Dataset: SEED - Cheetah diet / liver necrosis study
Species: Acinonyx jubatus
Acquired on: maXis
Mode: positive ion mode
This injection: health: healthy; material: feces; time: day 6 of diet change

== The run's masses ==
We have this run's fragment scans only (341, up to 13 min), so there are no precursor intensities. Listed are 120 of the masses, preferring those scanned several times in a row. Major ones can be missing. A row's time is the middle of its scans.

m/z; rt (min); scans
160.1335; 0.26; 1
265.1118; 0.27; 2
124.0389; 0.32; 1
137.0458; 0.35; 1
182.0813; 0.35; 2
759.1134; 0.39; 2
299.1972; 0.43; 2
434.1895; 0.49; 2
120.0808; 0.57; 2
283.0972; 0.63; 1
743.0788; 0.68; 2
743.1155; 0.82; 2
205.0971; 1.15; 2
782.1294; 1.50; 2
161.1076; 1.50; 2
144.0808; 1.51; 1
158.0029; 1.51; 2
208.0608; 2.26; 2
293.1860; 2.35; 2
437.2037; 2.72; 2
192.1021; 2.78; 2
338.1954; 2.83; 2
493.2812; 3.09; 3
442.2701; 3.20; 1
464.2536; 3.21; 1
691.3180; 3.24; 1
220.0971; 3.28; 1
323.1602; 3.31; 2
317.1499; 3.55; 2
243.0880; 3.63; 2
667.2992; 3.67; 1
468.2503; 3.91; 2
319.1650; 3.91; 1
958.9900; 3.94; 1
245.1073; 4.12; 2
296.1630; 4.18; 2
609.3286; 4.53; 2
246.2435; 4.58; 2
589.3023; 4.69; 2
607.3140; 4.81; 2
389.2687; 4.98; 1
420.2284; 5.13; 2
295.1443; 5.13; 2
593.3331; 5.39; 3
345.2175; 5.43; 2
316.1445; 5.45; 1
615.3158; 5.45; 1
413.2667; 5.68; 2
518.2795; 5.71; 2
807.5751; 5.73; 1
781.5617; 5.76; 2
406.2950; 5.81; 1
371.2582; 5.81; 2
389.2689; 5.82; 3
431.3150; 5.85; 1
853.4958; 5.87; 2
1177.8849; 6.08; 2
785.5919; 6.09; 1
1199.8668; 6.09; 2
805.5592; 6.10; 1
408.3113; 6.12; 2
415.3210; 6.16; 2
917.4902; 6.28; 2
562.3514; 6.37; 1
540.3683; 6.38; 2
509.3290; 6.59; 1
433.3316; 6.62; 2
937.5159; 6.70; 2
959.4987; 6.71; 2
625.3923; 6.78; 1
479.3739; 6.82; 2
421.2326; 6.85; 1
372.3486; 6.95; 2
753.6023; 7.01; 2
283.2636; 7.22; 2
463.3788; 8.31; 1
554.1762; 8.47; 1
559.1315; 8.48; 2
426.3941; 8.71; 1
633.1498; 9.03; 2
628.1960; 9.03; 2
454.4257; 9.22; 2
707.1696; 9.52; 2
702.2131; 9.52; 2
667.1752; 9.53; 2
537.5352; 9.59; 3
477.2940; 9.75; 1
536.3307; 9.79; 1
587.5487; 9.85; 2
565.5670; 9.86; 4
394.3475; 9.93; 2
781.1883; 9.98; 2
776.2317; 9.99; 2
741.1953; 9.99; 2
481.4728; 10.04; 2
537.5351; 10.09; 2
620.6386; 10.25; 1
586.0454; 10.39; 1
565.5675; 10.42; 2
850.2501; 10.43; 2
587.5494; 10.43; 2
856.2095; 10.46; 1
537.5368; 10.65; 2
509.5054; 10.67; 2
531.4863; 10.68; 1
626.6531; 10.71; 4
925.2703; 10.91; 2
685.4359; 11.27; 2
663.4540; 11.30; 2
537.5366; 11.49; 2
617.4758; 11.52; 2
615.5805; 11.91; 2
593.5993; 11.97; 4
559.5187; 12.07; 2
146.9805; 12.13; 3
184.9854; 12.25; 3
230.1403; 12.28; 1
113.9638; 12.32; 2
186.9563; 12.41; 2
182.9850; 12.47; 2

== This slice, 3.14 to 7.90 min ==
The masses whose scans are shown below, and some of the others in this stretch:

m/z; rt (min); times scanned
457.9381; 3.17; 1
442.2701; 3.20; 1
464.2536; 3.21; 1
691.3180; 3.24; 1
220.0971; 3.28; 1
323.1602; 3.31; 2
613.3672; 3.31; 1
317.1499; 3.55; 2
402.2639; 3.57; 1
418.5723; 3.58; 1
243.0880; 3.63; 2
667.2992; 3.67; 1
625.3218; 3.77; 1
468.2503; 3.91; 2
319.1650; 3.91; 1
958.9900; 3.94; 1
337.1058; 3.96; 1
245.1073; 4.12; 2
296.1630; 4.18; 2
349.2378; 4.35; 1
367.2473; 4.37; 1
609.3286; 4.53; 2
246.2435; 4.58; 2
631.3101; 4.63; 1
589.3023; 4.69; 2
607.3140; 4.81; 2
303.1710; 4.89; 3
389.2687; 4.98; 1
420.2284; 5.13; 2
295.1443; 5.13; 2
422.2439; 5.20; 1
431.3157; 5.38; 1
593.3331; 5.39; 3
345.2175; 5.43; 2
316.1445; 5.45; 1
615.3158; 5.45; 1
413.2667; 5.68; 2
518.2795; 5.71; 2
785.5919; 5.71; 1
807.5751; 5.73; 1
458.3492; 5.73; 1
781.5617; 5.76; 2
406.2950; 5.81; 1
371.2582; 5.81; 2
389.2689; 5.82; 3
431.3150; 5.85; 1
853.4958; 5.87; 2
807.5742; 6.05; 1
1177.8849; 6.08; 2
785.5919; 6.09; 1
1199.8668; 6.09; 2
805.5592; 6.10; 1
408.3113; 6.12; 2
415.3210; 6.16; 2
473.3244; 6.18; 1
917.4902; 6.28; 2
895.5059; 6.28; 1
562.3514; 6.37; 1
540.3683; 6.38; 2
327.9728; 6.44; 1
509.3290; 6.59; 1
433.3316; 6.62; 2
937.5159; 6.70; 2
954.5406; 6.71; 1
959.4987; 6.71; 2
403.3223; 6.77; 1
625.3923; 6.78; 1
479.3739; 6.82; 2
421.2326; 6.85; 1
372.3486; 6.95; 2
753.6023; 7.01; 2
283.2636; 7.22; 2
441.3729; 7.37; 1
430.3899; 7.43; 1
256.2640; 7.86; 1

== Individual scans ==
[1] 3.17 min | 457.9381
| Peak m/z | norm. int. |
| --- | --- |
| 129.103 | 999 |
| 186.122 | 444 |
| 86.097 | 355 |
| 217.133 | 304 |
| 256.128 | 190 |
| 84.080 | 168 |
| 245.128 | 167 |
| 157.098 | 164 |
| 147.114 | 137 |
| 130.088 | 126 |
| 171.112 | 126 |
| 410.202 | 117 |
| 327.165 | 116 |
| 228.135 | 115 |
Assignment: Fragments with one fitting formula: 86.097 C5H12N+. Commonly read as 86.097 (leucine or isoleucine immonium), though other structures fit.

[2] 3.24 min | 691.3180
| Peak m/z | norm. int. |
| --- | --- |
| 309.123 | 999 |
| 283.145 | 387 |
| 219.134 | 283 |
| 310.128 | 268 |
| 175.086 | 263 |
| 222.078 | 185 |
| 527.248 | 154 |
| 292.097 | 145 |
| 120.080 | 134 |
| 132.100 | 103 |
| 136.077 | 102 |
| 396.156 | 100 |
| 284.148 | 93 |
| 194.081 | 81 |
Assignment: Tentative composition C33H47N4O12+. (p = 0.71).
Peak formulas, by exact mass:
  120.080 C8H10N+
  136.077 C8H10NO+
  175.086 C10H11N2O+
  194.081 C10H12NO3+
  219.134 C9H19N2O4+
  222.078 C14H10N2O+•
  283.145 C17H19N2O2+
  292.097 C18H14NO3+
  309.123 C18H17N2O3+
  396.156 C21H22N3O5+

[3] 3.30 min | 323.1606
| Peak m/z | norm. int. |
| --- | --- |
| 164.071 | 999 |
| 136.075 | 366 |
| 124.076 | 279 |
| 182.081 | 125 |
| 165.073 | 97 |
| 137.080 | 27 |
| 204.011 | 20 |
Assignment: Tentative composition C16H23N2O5+. (p = 0.51).
Peak formulas, by exact mass:
  124.076 C7H10NO+
  136.075 C8H10NO+
  164.071 C9H10NO2+
  182.081 C9H12NO3+

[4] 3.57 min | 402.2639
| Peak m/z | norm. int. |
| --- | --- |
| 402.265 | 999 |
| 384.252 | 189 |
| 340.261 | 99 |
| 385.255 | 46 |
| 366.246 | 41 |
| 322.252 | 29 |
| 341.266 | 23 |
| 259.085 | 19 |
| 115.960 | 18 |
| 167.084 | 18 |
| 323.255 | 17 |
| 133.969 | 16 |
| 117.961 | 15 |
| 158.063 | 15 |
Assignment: Tentative composition C24H36NO4+. A better scan would help confirm this.

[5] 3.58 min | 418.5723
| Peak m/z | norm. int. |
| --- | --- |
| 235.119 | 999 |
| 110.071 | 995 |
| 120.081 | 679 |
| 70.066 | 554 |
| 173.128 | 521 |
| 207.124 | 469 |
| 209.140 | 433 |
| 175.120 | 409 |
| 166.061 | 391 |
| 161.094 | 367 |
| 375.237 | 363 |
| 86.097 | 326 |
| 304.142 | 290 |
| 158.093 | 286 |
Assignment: Fragments with one fitting formula: 120.081 C8H10N+, 110.071 C5H8N3+, 86.097 C5H12N+, 70.066 C4H8N+. Commonly read as 120.081 (phenylalanine immonium), 110.071 (histidine immonium), 86.097 (leucine or isoleucine immonium), though other structures fit.

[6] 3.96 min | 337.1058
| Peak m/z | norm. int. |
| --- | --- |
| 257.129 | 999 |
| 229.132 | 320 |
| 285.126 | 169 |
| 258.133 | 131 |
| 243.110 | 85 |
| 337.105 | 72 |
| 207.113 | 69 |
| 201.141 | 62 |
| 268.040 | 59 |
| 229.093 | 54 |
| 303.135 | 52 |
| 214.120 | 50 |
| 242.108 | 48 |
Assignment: Likely siloxane background ion. A better scan would help confirm this. (p = 0.88)

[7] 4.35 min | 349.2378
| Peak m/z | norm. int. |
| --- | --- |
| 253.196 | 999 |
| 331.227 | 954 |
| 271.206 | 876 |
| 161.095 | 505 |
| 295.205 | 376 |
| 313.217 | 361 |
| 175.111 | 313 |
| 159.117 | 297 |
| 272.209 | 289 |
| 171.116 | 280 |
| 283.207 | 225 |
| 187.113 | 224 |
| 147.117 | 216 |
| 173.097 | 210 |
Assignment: [M+H]+ of C21H32O4; best candidate, uncertain: Alfadolone, CC12CC(=O)C3C(CCC4CC(O)CCC43C)C1CCC2C(=O)CO. (p = 0.51). Class: Steroids and steroid derivatives.
Peak formulas, by exact mass:
  147.117 C11H15+
  159.117 C12H15+
  161.095 C11H13O+
  171.116 C13H15+
  173.097 C12H13O+
  175.111 C12H15O+
  253.196 C19H25+
  271.206 C19H27O+ (C2H6O3 lost)
  283.207 C20H27O+
  295.205 C21H27O+ (3 H2O lost)
  313.217 C21H29O2+ (2 H2O lost)
  331.227 C21H31O3+ (H2O lost)
Chance of each structure for C21H32O4 [M+H]+:
  Alfadolone, CC12CC(=O)C3C(CCC4CC(O)CCC43C)C1CCC2C(=O)CO (51%)
  CC(=O)C1(O)CCC2C3CCC4CC(O)CCC4(C)C3C(=O)CC21C (19%)
  CC12CCC3C(CCC4=CC(=O)CC(O)C43C)C1CCC2C(O)CO (5%)
  CC(=O)C1CCC2C3CCC4CC(O)C(O)CC4(C)C3C(=O)CC12C (3%)
  none of these (22%)

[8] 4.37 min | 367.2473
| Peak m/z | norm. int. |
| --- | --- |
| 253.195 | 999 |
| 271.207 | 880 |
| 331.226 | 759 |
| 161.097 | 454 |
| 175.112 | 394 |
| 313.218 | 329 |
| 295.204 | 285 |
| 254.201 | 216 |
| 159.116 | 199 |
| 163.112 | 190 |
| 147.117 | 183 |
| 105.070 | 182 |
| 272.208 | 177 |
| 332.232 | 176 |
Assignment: [M+H]+ of C21H34O5; best candidate, uncertain: Cortolone, CC12CCC(O)CC1CCC1C2C(=O)CC2(C)C1CCC2(O)C(O)CO. (p = 0.55). Class: Steroids and steroid derivatives.
Peak formulas, by exact mass:
  105.070 C8H9+
  147.117 C11H15+
  159.116 C12H15+
  161.097 C11H13O+
  163.112 C11H15O+
  175.112 C12H15O+
  253.195 C19H25+
  271.207 C19H27O+
  295.204 C21H27O+
  313.218 C21H29O2+ (3 H2O lost)
  331.226 C21H31O3+ (2 H2O lost)
Chance of each structure for C21H34O5 [M+H]+:
  Cortolone, CC12CCC(O)CC1CCC1C2C(=O)CC2(C)C1CCC2(O)C(O)CO (55%)
  none of these (45%)

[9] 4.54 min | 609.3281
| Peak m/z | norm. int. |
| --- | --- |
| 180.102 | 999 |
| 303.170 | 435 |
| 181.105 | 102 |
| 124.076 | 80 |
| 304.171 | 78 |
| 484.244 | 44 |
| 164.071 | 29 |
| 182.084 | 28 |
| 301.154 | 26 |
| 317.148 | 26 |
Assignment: Ion C33H45N4O7+, likely [M+H]+ of C33H44N4O7; structure open. (p = 0.87). Class: Tetrapyrroles and derivatives.
Peak formulas, by exact mass:
  124.076 C7H10NO+
  180.102 C10H14NO2+
  303.170 C17H23N2O3+
  484.244 C26H34N3O6+

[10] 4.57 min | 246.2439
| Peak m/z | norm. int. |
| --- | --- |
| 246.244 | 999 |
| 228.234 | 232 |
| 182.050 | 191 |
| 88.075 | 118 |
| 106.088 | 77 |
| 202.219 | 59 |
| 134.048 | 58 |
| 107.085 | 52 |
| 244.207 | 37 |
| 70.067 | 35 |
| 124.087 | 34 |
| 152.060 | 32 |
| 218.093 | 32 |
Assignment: Tentative composition C14H32NO2+. A better scan would help confirm this.

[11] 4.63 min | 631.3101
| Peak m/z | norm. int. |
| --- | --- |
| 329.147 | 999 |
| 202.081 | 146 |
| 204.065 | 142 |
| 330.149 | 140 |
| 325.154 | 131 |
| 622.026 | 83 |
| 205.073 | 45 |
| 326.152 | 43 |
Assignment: Ion C33H44N4NaO7+, likely [M+Na]+ of C33H44N4O7; structure open. (p = 0.80). Class: Tetrapyrroles and derivatives. Another ion of the same compound would help confirm this.
Peak formulas, by exact mass:
  204.065 C11H10NO3+

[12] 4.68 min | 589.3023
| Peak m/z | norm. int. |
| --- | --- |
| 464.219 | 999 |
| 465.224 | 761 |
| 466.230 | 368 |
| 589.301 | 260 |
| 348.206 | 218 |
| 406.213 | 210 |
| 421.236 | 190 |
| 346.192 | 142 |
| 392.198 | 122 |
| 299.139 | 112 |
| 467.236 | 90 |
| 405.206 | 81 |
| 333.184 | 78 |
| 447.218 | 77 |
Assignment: Ion C33H41N4O6+, likely [M+H]+ of C33H40N4O6; structure open. (p = 0.87). Class: Tetrapyrroles and derivatives.
Peak formulas, by exact mass:
  299.139 C17H19N2O3+
  333.184 C23H25O2+
  346.192 C22H24N3O+
  348.206 C22H26N3O+
  392.198 C23H26N3O3+
  405.206 C26H29O4+
  406.213 C24H28N3O3+
  447.218 C28H31O5+
  464.219 C26H30N3O5+
  465.224 C26H31N3O5+•
  589.301 C33H41N4O6+ (precursor)
Chance of each structure for C33H40N4O6 [M+H]+:
  CC=C1C(=CC2=NC(=Cc3[nH]c(CC4NC(=O)C(CC)=C4C)c(C)c3CCC(=O)O)C(CCC(=O)O)=C2C)NC(=O)C1C (in silico) (13%)
  none of these (87%)

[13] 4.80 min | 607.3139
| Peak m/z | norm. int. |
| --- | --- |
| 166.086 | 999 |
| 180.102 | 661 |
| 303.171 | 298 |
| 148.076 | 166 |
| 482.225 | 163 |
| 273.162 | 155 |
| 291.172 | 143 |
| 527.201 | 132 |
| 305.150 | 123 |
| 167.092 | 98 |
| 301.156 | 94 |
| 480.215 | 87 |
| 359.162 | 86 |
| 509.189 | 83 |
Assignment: Tentative composition C33H43N4O7+. (p = 0.88). Class: Tetrapyrroles and derivatives.
Peak formulas, by exact mass:
  148.076 C9H10NO+
  166.086 C9H12NO2+
  180.102 C10H14NO2+
  291.172 C19H21N3+•
  301.156 C17H21N2O3+
  303.171 C17H23N2O3+
  305.150 C16H21N2O4+
  359.162 C19H23N2O5+

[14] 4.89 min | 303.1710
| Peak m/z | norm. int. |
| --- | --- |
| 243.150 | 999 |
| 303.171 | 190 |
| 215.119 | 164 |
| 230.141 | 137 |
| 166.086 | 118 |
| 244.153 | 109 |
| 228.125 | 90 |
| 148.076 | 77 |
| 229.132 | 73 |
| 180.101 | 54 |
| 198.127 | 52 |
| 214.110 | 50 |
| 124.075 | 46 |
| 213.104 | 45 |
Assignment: [M+H]+ of C17H22N2O3; a weak lead is CCC1=C(C)C(=O)NC1=Cc1[nH]c(C)c(CCC(=O)O)c1C or something close to it. (p = 0.52). Class: Tetrapyrroles and derivatives.
Peak formulas, by exact mass:
  124.075 C7H10NO+
  148.076 C9H10NO+
  166.086 C9H12NO2+
  180.101 C10H14NO2+
  198.127 C14H16N+
  230.141 C14H18N2O+•
  243.150 C15H19N2O+ (C2H4O2 lost)
  303.171 C17H23N2O3+ (precursor)
Chance of each structure for C17H22N2O3 [M+H]+:
  CCC1=C(C)C(=O)NC1=Cc1[nH]c(C)c(CCC(=O)O)c1C (20%)
  CCC1=C(CC)C(=Cc2[nH]cc(CCC(=O)O)c2C)NC1=O (4%)
  CCC1=C(C)C(=O)NC1=Cc1cc(C)c(CCCC(=O)O)[nH]1 (3%)
  none of these (73%)

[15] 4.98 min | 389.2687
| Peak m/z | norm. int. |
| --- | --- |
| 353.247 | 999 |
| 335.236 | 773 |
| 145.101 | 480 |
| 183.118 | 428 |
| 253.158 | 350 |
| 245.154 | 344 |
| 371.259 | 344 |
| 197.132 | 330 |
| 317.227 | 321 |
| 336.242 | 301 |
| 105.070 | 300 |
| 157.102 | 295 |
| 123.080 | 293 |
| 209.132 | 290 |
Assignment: Ion formula C24H37O4+; adduct and structure open. (p = 0.98). Class: Steroids and steroid derivatives. A better scan would help confirm this.
Peak formulas, by exact mass:
  105.070 C8H9+
  123.080 C8H11O+
  145.101 C11H13+
  157.102 C12H13+
  197.132 C15H17+
  209.132 C16H17+
  245.154 C16H21O2+
  317.227 C24H29+
  335.236 C24H31O+ (3 H2O lost)
  353.247 C24H33O2+ (2 H2O lost)
  371.259 C24H35O3+ (H2O lost)

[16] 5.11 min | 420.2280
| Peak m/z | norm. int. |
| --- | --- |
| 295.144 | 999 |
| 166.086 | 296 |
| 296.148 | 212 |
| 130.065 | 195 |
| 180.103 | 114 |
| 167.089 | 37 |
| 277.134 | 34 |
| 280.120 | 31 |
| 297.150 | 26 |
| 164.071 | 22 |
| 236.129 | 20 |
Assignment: Tentative composition C25H30N3O3+. (p = 0.61).
Peak formulas, by exact mass:
  130.065 C9H8N+
  166.086 C9H12NO2+
  180.103 C10H14NO2+
  295.144 C18H19N2O2+

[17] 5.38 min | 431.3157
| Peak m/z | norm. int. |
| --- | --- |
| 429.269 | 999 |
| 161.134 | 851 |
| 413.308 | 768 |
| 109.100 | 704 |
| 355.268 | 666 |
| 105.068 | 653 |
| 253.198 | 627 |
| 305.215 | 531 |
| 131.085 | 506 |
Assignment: Tentative composition C27H43O4+.

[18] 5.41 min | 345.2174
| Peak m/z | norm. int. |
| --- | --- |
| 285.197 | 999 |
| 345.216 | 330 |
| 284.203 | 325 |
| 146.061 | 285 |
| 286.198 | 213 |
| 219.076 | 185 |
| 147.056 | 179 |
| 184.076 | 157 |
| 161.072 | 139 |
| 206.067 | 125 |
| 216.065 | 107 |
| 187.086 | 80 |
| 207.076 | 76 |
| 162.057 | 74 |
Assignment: Ion C20H29N2O3+, likely [M+H]+ of C20H28N2O3; structure open. (p = 0.85).
Peak formulas, by exact mass:
  146.061 C9H8NO+
  147.056 C8H7N2O+
  161.072 C9H9N2O+
  184.076 C12H10NO+
  187.086 C11H11N2O+
  207.076 C10H11N2O3+
  216.065 C12H10NO3+
  219.076 C11H11N2O3+
  285.197 C18H25N2O+ (C2H4O2 lost)
  345.216 C20H29N2O3+ (precursor)

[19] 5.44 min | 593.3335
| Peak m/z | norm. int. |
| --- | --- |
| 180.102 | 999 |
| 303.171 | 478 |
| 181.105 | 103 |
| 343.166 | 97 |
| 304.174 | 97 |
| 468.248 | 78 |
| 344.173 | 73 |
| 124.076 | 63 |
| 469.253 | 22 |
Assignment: [M+H]+ of C33H44N4O6; best candidate, uncertain: Urobilinogen, CCC1=C(C)C(Cc2[nH]c(Cc3[nH]c(CC4NC(=O)C(C)=C4CC)c(C)c3CCC(=O)O)c(CCC(=O)O)c2C)NC1=O. (p = 0.65). Class: Tetrapyrroles and derivatives.
Peak formulas, by exact mass:
  124.076 C7H10NO+
  180.102 C10H14NO2+
  303.171 C17H23N2O3+
  343.166 C19H23N2O4+
  468.248 C26H34N3O5+
Chance of each structure for C33H44N4O6 [M+H]+:
  Urobilinogen, CCC1=C(C)C(Cc2[nH]c(Cc3[nH]c(CC4NC(=O)C(C)=C4CC)c(C)c3CCC(=O)O)c(CCC(=O)O)c2C)NC1=O (65%)
  CCC1=C(C)C(Cc2[nH]c(Cc3[nH]c(CC4NC(=O)C(CC)=C4C)c(C)c3CCC(=O)O)c(CCC(=O)O)c2C)NC1=O (6%)
  none of these (29%)

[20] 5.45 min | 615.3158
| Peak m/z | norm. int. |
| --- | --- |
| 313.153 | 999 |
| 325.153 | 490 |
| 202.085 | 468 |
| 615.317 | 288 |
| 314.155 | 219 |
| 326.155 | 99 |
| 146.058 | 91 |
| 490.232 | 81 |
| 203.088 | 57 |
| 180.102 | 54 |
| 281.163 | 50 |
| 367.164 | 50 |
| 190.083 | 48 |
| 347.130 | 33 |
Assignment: Appears at about the same time as scan 19, and together they fit one molecule, C33H44N4O6, as [M+H]+ there and [M+Na]+ here. [M+Na]+ of C33H44N4O6, probably Urobilinogen, CCC1=C(C)C(Cc2[nH]c(Cc3[nH]c(CC4NC(=O)C(C)=C4CC)c(C)c3CCC(=O)O)c(CCC(=O)O)c2C)NC1=O. (p = 0.72). Class: Tetrapyrroles and derivatives.
Peak formulas, by exact mass:
  146.058 C7H9NNaO+
  180.102 C10H14NO2+
  190.083 C6H12N3O4+
  202.085 C10H13NNaO2+
  281.163 C16H22N2NaO+
  313.153 C16H22N2NaO3+
  325.153 C17H22N2NaO3+
  615.317 C33H44N4NaO6+ (precursor)
Chance of each structure for C33H44N4O6 [M+Na]+:
  Urobilinogen, CCC1=C(C)C(Cc2[nH]c(Cc3[nH]c(CC4NC(=O)C(C)=C4CC)c(C)c3CCC(=O)O)c(CCC(=O)O)c2C)NC1=O (72%)
  CCC1=C(C)C(Cc2[nH]c(Cc3[nH]c(CC4NC(=O)C(CC)=C4C)c(C)c3CCC(=O)O)c(CCC(=O)O)c2C)NC1=O (8%)
  none of these (20%)

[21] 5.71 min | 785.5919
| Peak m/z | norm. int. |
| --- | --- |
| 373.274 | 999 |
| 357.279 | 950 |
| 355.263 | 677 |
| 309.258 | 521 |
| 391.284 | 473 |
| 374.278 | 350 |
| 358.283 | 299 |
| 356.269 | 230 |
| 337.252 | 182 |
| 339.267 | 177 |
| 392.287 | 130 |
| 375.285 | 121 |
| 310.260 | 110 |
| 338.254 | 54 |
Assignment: Tentative composition C48H81O8+. (p = 0.58).
Peak formulas, by exact mass:
  309.258 C23H33+
  337.252 C24H33O+
  339.267 C24H35O+
  355.263 C24H35O2+
  357.279 C24H37O2+
  373.274 C24H37O3+
  391.284 C24H39O4+

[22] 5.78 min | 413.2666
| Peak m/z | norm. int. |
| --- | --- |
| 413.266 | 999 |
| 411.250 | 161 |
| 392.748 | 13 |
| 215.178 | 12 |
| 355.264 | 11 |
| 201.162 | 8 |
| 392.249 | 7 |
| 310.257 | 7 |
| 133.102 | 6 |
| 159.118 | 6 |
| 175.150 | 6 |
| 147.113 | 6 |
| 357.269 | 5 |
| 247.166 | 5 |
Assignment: Ion formula C24H38NaO4+; adduct and structure open. A better scan would help confirm this.

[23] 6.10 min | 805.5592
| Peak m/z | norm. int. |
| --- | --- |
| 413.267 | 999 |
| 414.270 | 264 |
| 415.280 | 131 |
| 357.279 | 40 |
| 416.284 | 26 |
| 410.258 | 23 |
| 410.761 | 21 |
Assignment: [M+Na]+ of C48H78O8; a weak lead is CC(CCC(=O)O)C1CCC2C3C(O)CC4CC(OC(=O)CCC(C)C5CCC6C7C(O)CC8CC(O)CCC8(C)C7CC(O)C56C)CCC4(C)C3CCC12C or something close to it. Another ion of the same compound would help confirm this. (p = 0.51).
Peak formulas, by exact mass:
  357.279 C24H37O2+

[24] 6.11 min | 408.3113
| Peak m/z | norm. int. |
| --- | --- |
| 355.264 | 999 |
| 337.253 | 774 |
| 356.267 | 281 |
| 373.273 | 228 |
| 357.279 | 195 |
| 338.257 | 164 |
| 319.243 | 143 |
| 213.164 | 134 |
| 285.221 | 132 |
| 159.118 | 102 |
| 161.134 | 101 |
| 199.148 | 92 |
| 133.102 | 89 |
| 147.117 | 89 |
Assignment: [M+NH4]+ of C24H38O4; a weak lead is 7alpha-hydroxy-3-oxo-5beta-cholan-24-oate, CC(CCC(=O)O)C1CCC2C3C(O)CC4CC(=O)CCC4(C)C3CCC12C or something close to it. (p = 0.68). Class: Steroids and steroid derivatives.
Peak formulas, by exact mass:
  133.102 C10H13+
  147.117 C11H15+
  199.148 C15H19+
  213.164 C16H21+
  319.243 C24H31+
  337.253 C24H33O+
  355.264 C24H35O2+ (2 H2O + NH3 lost)
  373.273 C24H37O3+ (H2O + NH3 lost)
Chance of each structure for C24H38O4 [M+NH4]+:
  7alpha-hydroxy-3-oxo-5beta-cholan-24-oate, CC(CCC(=O)O)C1CCC2C3C(O)CC4CC(=O)CCC4(C)C3CCC12C (41%)
  12alpha-hydroxy-3-oxo-5beta-cholan-24-oate, CC(CCC(=O)O)C1CCC2C3CCC4CC(=O)CCC4(C)C3CC(O)C12C (24%)
  3beta-Hydroxy-11-oxo-5beta-cholan-24-oic Acid, CC(CCC(=O)O)C1CCC2C3CCC4CC(O)CCC4(C)C3C(=O)CC12C (6%)
  CC(CCC(=O)O)C1CCC2C3CC(=O)C4CC(O)CCC4(C)C3CCC12C (5%)
  none of these (24%)

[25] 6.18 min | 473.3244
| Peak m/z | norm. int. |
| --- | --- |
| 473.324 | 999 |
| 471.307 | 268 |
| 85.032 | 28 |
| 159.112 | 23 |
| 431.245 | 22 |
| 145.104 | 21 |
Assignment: Tentative composition C27H46NaO5+.

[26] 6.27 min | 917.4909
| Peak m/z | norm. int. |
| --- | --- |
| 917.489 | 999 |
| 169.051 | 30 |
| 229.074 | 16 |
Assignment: Tentative composition C47H74NaO16+. Another ion of the same compound would help confirm this.

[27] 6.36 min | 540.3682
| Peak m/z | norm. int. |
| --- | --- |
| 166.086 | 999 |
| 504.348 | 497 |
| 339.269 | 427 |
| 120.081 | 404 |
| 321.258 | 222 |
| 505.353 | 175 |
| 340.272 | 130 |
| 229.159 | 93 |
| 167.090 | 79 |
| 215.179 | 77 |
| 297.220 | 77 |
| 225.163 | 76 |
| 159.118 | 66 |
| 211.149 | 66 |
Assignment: Phe-DCA, C33H49NO5, [M+H]+, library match (level 2). SMILES C(Cc1ccccc1)(NC(=O)CCC(C)C1CCC2C3CCC4CC(O)CCC4(C)C3CC(O)C12C)C(=O)O Ambiguous: Phenylalanine conjugated chenodeoxycholic acid (CC(CCC(=O)NC(Cc1ccccc1)C(=O)O)C1CCC2C3C(O)CC4CC(O)CCC4(C)C3CCC12C) fits too.
Peak formulas, by exact mass:
  120.081 C8H10N+
  159.118 C12H15+
  166.086 C9H12NO2+
  211.149 C16H19+
  215.179 C16H23+
  225.163 C17H21+
  229.159 C16H21O+
  297.220 C21H29O+
  321.258 C24H33+
  339.269 C24H35O+
  504.348 C33H46NO3+ (2 H2O lost)

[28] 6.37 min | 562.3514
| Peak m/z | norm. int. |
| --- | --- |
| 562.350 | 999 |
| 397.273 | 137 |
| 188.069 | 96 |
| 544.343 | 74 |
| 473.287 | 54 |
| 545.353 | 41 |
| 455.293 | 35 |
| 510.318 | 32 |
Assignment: Elutes with scan 27, and together they fit one molecule, C33H49NO5, as [M+H]+ there and [M+Na]+ here. The ion is then C33H49NNaO5+.
Peak formulas, by exact mass:
  188.069 C9H11NNaO2+
  510.318 C29H45NNaO5+ (C4H4 lost)
  562.350 C33H49NNaO5+ (precursor)
Chance of each structure for C33H49NO5 [M+Na]+:
  Phe-DCA, CC(CCC(=O)NC(Cc1ccccc1)C(=O)O)C1CCC2C3CCC4CC(O)CCC4(C)C3CC(O)C12C (19%)
  CC(CCC(=O)NC(Cc1ccccc1)C(=O)O)C1CCC2C3C(O)CC4CCCCC4(C)C3CC(O)C12C (in silico) (4%)
  Phenylalanine conjugated chenodeoxycholic acid, CC(CCC(=O)NC(Cc1ccccc1)C(=O)O)C1CCC2C3C(O)CC4CC(O)CCC4(C)C3CCC12C (3%)
  none of these (74%)

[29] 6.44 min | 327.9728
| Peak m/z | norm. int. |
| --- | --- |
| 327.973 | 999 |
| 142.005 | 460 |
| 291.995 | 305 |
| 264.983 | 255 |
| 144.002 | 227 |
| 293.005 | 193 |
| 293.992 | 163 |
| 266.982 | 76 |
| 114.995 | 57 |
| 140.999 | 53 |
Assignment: Ion C9H6Cl2F6NO+, likely [M+H]+ of C9H5Cl2F6NO; structure open. (p = 0.89).
Peak formulas, by exact mass:
  114.995 C5H4ClO+
  142.005 C6H5ClNO+
  291.995 C9H5ClF6NO+ (HCl lost)
  293.005 C9H6ClF6NO+•
  327.973 C9H6Cl2F6NO+ (precursor)
Chance of each structure for C9H5Cl2F6NO [M+H]+:
  2,5-dichloro-4-(1,1,2,3,3,3-hexafluoropropoxy)aniline, Nc1cc(Cl)c(OC(F)(F)C(F)C(F)(F)F)cc1Cl (48%)
  Nc1c(Cl)cc(OC(F)(F)C(F)C(F)(F)F)cc1Cl (in silico) (3%)
  none of these (49%)

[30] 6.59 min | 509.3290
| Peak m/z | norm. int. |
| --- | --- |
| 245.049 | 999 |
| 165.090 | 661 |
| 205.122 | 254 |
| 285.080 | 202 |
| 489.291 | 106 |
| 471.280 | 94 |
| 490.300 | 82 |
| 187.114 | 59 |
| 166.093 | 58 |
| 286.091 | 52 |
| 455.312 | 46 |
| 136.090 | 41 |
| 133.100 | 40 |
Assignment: Ion C29H49O5S+, likely [M+H]+ of C29H48O5S; structure open. (p = 0.86).
Peak formulas, by exact mass:
  165.090 C10H13O2+
  187.114 C10H19OS+
  205.122 C13H17O2+
  245.049 C10H13O5S+
  285.080 C13H17O5S+
Chance of each structure for C29H48O5S [M+H]+:
  Cc1c(C)c2c(c(C)c1OS(=O)(=O)O)CCC(C)(C=CCC(C)CCCC(C)CCCC(C)C)O2 (in silico) (10%)
  none of these (90%)

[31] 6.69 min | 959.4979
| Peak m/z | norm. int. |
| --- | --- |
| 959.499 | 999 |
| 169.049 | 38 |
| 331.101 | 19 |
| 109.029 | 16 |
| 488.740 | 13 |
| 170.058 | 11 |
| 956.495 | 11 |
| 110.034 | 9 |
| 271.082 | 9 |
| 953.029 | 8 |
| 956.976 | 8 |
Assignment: Ion C49H76NaO17+, likely [M+Na]+ of C49H76O17; structure open. (p = 0.82). Class: Prenol lipids. Another ion of the same compound would help confirm this.
Peak formulas, by exact mass:
  109.029 C6H5O2+
  169.049 C8H9O4+
  271.082 C12H15O7+
  331.101 C12H20NaO9+
  959.499 C49H76NaO17+ (precursor)

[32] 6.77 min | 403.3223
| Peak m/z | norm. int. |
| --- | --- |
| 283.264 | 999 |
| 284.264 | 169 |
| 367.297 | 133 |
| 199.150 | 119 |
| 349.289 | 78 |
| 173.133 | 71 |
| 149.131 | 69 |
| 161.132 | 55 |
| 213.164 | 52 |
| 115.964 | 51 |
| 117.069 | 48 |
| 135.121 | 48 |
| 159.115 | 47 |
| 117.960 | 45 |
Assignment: Fragments with one fitting formula: 173.133 C13H17+, 161.132 C12H17+. Ranked ion formulas (unconfirmed): C26H43O3+, score 0.23.

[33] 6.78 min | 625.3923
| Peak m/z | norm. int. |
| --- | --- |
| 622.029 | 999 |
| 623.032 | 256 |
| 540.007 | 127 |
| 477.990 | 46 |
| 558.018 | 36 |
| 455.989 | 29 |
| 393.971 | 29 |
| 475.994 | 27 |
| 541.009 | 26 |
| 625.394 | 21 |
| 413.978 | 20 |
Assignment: Tentative composition C34H57O10+. This spectrum alone may not be enough to confirm it. Much of the strong signal is not assigned to this ion.

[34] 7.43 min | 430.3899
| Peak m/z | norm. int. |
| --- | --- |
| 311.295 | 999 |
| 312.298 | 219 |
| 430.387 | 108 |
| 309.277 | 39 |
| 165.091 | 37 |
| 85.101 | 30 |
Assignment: Ion formula C25H52NO4+; adduct and structure open. A better scan would help confirm this. (p = 0.94).
Peak formulas, by exact mass:
  311.295 C20H39O2+
  430.387 C25H52NO4+ (precursor)

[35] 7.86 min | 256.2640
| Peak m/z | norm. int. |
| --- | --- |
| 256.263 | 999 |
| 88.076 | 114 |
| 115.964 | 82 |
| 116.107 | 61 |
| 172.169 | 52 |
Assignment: [M+H]+ of C16H33NO; a weak lead is N-hexyldecanamide, CCCCCCCCCC(=O)NCCCCCC or something close to it. (p = 0.51).
Peak formulas, by exact mass:
  88.076 C4H10NO+
  116.107 C6H14NO+
  172.169 C10H22NO+ (C6H12 lost)
  256.263 C16H34NO+ (precursor)
Chance of each structure for C16H33NO [M+H]+:
  N-hexyldecanamide, CCCCCCCCCC(=O)NCCCCCC (40%)
  N-dodecylbutanamide, CCCCCCCCCCCCNC(=O)CCC (4%)
  none of these (56%)

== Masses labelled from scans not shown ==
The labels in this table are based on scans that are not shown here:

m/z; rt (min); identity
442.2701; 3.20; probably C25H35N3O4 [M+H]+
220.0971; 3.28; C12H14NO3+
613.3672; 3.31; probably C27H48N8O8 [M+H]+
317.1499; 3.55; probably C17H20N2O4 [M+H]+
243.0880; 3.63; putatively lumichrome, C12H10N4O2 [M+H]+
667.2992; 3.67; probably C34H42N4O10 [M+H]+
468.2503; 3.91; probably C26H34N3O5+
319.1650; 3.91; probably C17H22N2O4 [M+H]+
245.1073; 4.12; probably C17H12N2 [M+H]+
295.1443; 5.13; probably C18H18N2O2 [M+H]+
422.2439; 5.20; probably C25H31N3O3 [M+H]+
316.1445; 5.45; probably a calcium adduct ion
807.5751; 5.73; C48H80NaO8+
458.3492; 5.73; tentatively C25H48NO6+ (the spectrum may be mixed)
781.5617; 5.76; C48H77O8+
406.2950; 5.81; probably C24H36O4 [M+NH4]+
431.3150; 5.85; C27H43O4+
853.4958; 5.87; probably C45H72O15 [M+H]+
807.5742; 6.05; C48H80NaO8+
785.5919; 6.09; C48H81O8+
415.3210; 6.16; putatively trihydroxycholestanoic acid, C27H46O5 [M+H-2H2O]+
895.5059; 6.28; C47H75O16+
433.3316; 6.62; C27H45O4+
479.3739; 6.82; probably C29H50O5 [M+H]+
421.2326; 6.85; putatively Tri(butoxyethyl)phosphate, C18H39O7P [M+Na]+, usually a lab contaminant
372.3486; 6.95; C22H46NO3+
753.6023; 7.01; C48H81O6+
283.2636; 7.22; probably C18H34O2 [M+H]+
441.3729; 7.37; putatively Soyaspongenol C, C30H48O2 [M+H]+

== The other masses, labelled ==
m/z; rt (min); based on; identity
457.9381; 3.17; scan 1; unknown
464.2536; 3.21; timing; probably [M+Na]+ of the molecule that gives 442.2701 (C25H35N3O4)
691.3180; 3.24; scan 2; tentatively C33H47N4O12+
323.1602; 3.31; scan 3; tentatively C16H23N2O5+
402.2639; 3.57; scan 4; tentatively C24H36NO4+
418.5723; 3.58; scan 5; unknown
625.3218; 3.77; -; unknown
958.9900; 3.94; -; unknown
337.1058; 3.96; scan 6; probably a siloxane background ion
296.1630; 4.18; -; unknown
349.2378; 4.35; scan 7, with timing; tentatively Alfadolone, C21H32O4 [M+H]+, though it may just be [M+H-H2O]+ of the molecule that gives 367.2473 (tentatively Cortolone)
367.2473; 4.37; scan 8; tentatively Cortolone, C21H34O5 [M+H]+
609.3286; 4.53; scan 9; probably C33H44N4O7 [M+H]+
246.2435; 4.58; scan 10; tentatively C14H32NO2+
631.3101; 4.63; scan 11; probably C33H44N4O7 [M+Na]+
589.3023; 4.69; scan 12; probably C33H40N4O6 [M+H]+
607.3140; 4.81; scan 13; tentatively C33H43N4O7+
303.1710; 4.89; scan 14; tentatively CCC1=C(C)C(=O)NC1=Cc1[nH]c(C)c(CCC(=O)O)c1C or an isomer, C17H22N2O3 [M+H]+
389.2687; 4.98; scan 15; probably C24H37O4+
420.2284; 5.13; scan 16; tentatively C25H30N3O3+
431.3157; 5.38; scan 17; tentatively C27H43O4+
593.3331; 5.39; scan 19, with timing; probably [M+H]+ of the molecule that gives 615.3158 (likely Urobilinogen)
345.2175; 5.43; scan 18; probably C20H28N2O3 [M+H]+
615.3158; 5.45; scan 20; likely Urobilinogen, C33H44N4O6 [M+Na]+
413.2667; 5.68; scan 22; probably C24H38NaO4+
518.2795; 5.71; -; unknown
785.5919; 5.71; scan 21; tentatively C48H81O8+
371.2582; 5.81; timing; probably [M+H-H2O]+ of the molecule that gives 406.2950 (C24H36O4)
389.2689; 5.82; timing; probably [M+H]+ of the molecule that gives 406.2950 (C24H36O4)
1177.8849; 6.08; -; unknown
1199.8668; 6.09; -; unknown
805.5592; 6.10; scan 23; tentatively CC(CCC(=O)O)C1CCC2C3C(O)CC4CC(OC(=O)CCC(C)C5CCC6C7C(O)CC8CC(O)CCC8(C)C7CC(O)C56C)CCC4(C)C3CCC12C or an isomer, C48H78O8 [M+Na]+
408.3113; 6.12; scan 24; tentatively 7alpha-hydroxy-3-oxo-5beta-cholan-24-oate or an isomer, C24H38O4 [M+NH4]+
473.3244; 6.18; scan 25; tentatively C27H46NaO5+
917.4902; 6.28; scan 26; tentatively C47H74NaO16+
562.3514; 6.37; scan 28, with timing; probably [M+Na]+ of the molecule that gives 540.3683 (putatively Phe-DCA or an isomer)
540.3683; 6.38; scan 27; putatively Phe-DCA or an isomer, C33H49NO5 [M+H]+
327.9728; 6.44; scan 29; probably C9H5Cl2F6NO [M+H]+
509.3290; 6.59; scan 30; probably C29H48O5S [M+H]+
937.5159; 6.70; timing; probably [M+H]+ of the molecule that gives 959.4987 (C49H76O17)
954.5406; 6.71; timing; probably [M+NH4]+ of the molecule that gives 959.4987 (C49H76O17)
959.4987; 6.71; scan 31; probably C49H76O17 [M+Na]+
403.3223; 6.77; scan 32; unknown
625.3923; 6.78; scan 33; tentatively C34H57O10+ (the spectrum may be mixed)
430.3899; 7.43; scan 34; probably C25H52NO4+
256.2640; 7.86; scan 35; tentatively N-hexyldecanamide or an isomer, C16H33NO [M+H]+

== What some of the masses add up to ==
- At 3.20 min, 2 masses probably come from one molecule, C25H35N3O4: 442.2701 [M+H]+ and 464.2536 [M+Na]+.
- At 5.45 min, 2 masses probably come from one molecule, likely Urobilinogen (C33H44N4O6): 615.3158 [M+Na]+ and 593.3331 [M+H]+.
- At 5.81 min, 3 masses probably come from one molecule, C24H36O4: 406.2950 [M+NH4]+, 389.2689 [M+H]+ and 371.2582 [M+H-H2O]+.
- At 6.38 min, 2 masses probably come from one molecule, putatively Phe-DCA or an isomer (C33H49NO5): 540.3683 [M+H]+ and 562.3514 [M+Na]+.
- At 6.71 min, 3 masses probably come from one molecule, C49H76O17: 959.4987 [M+Na]+, 937.5159 [M+H]+ and 954.5406 [M+NH4]+.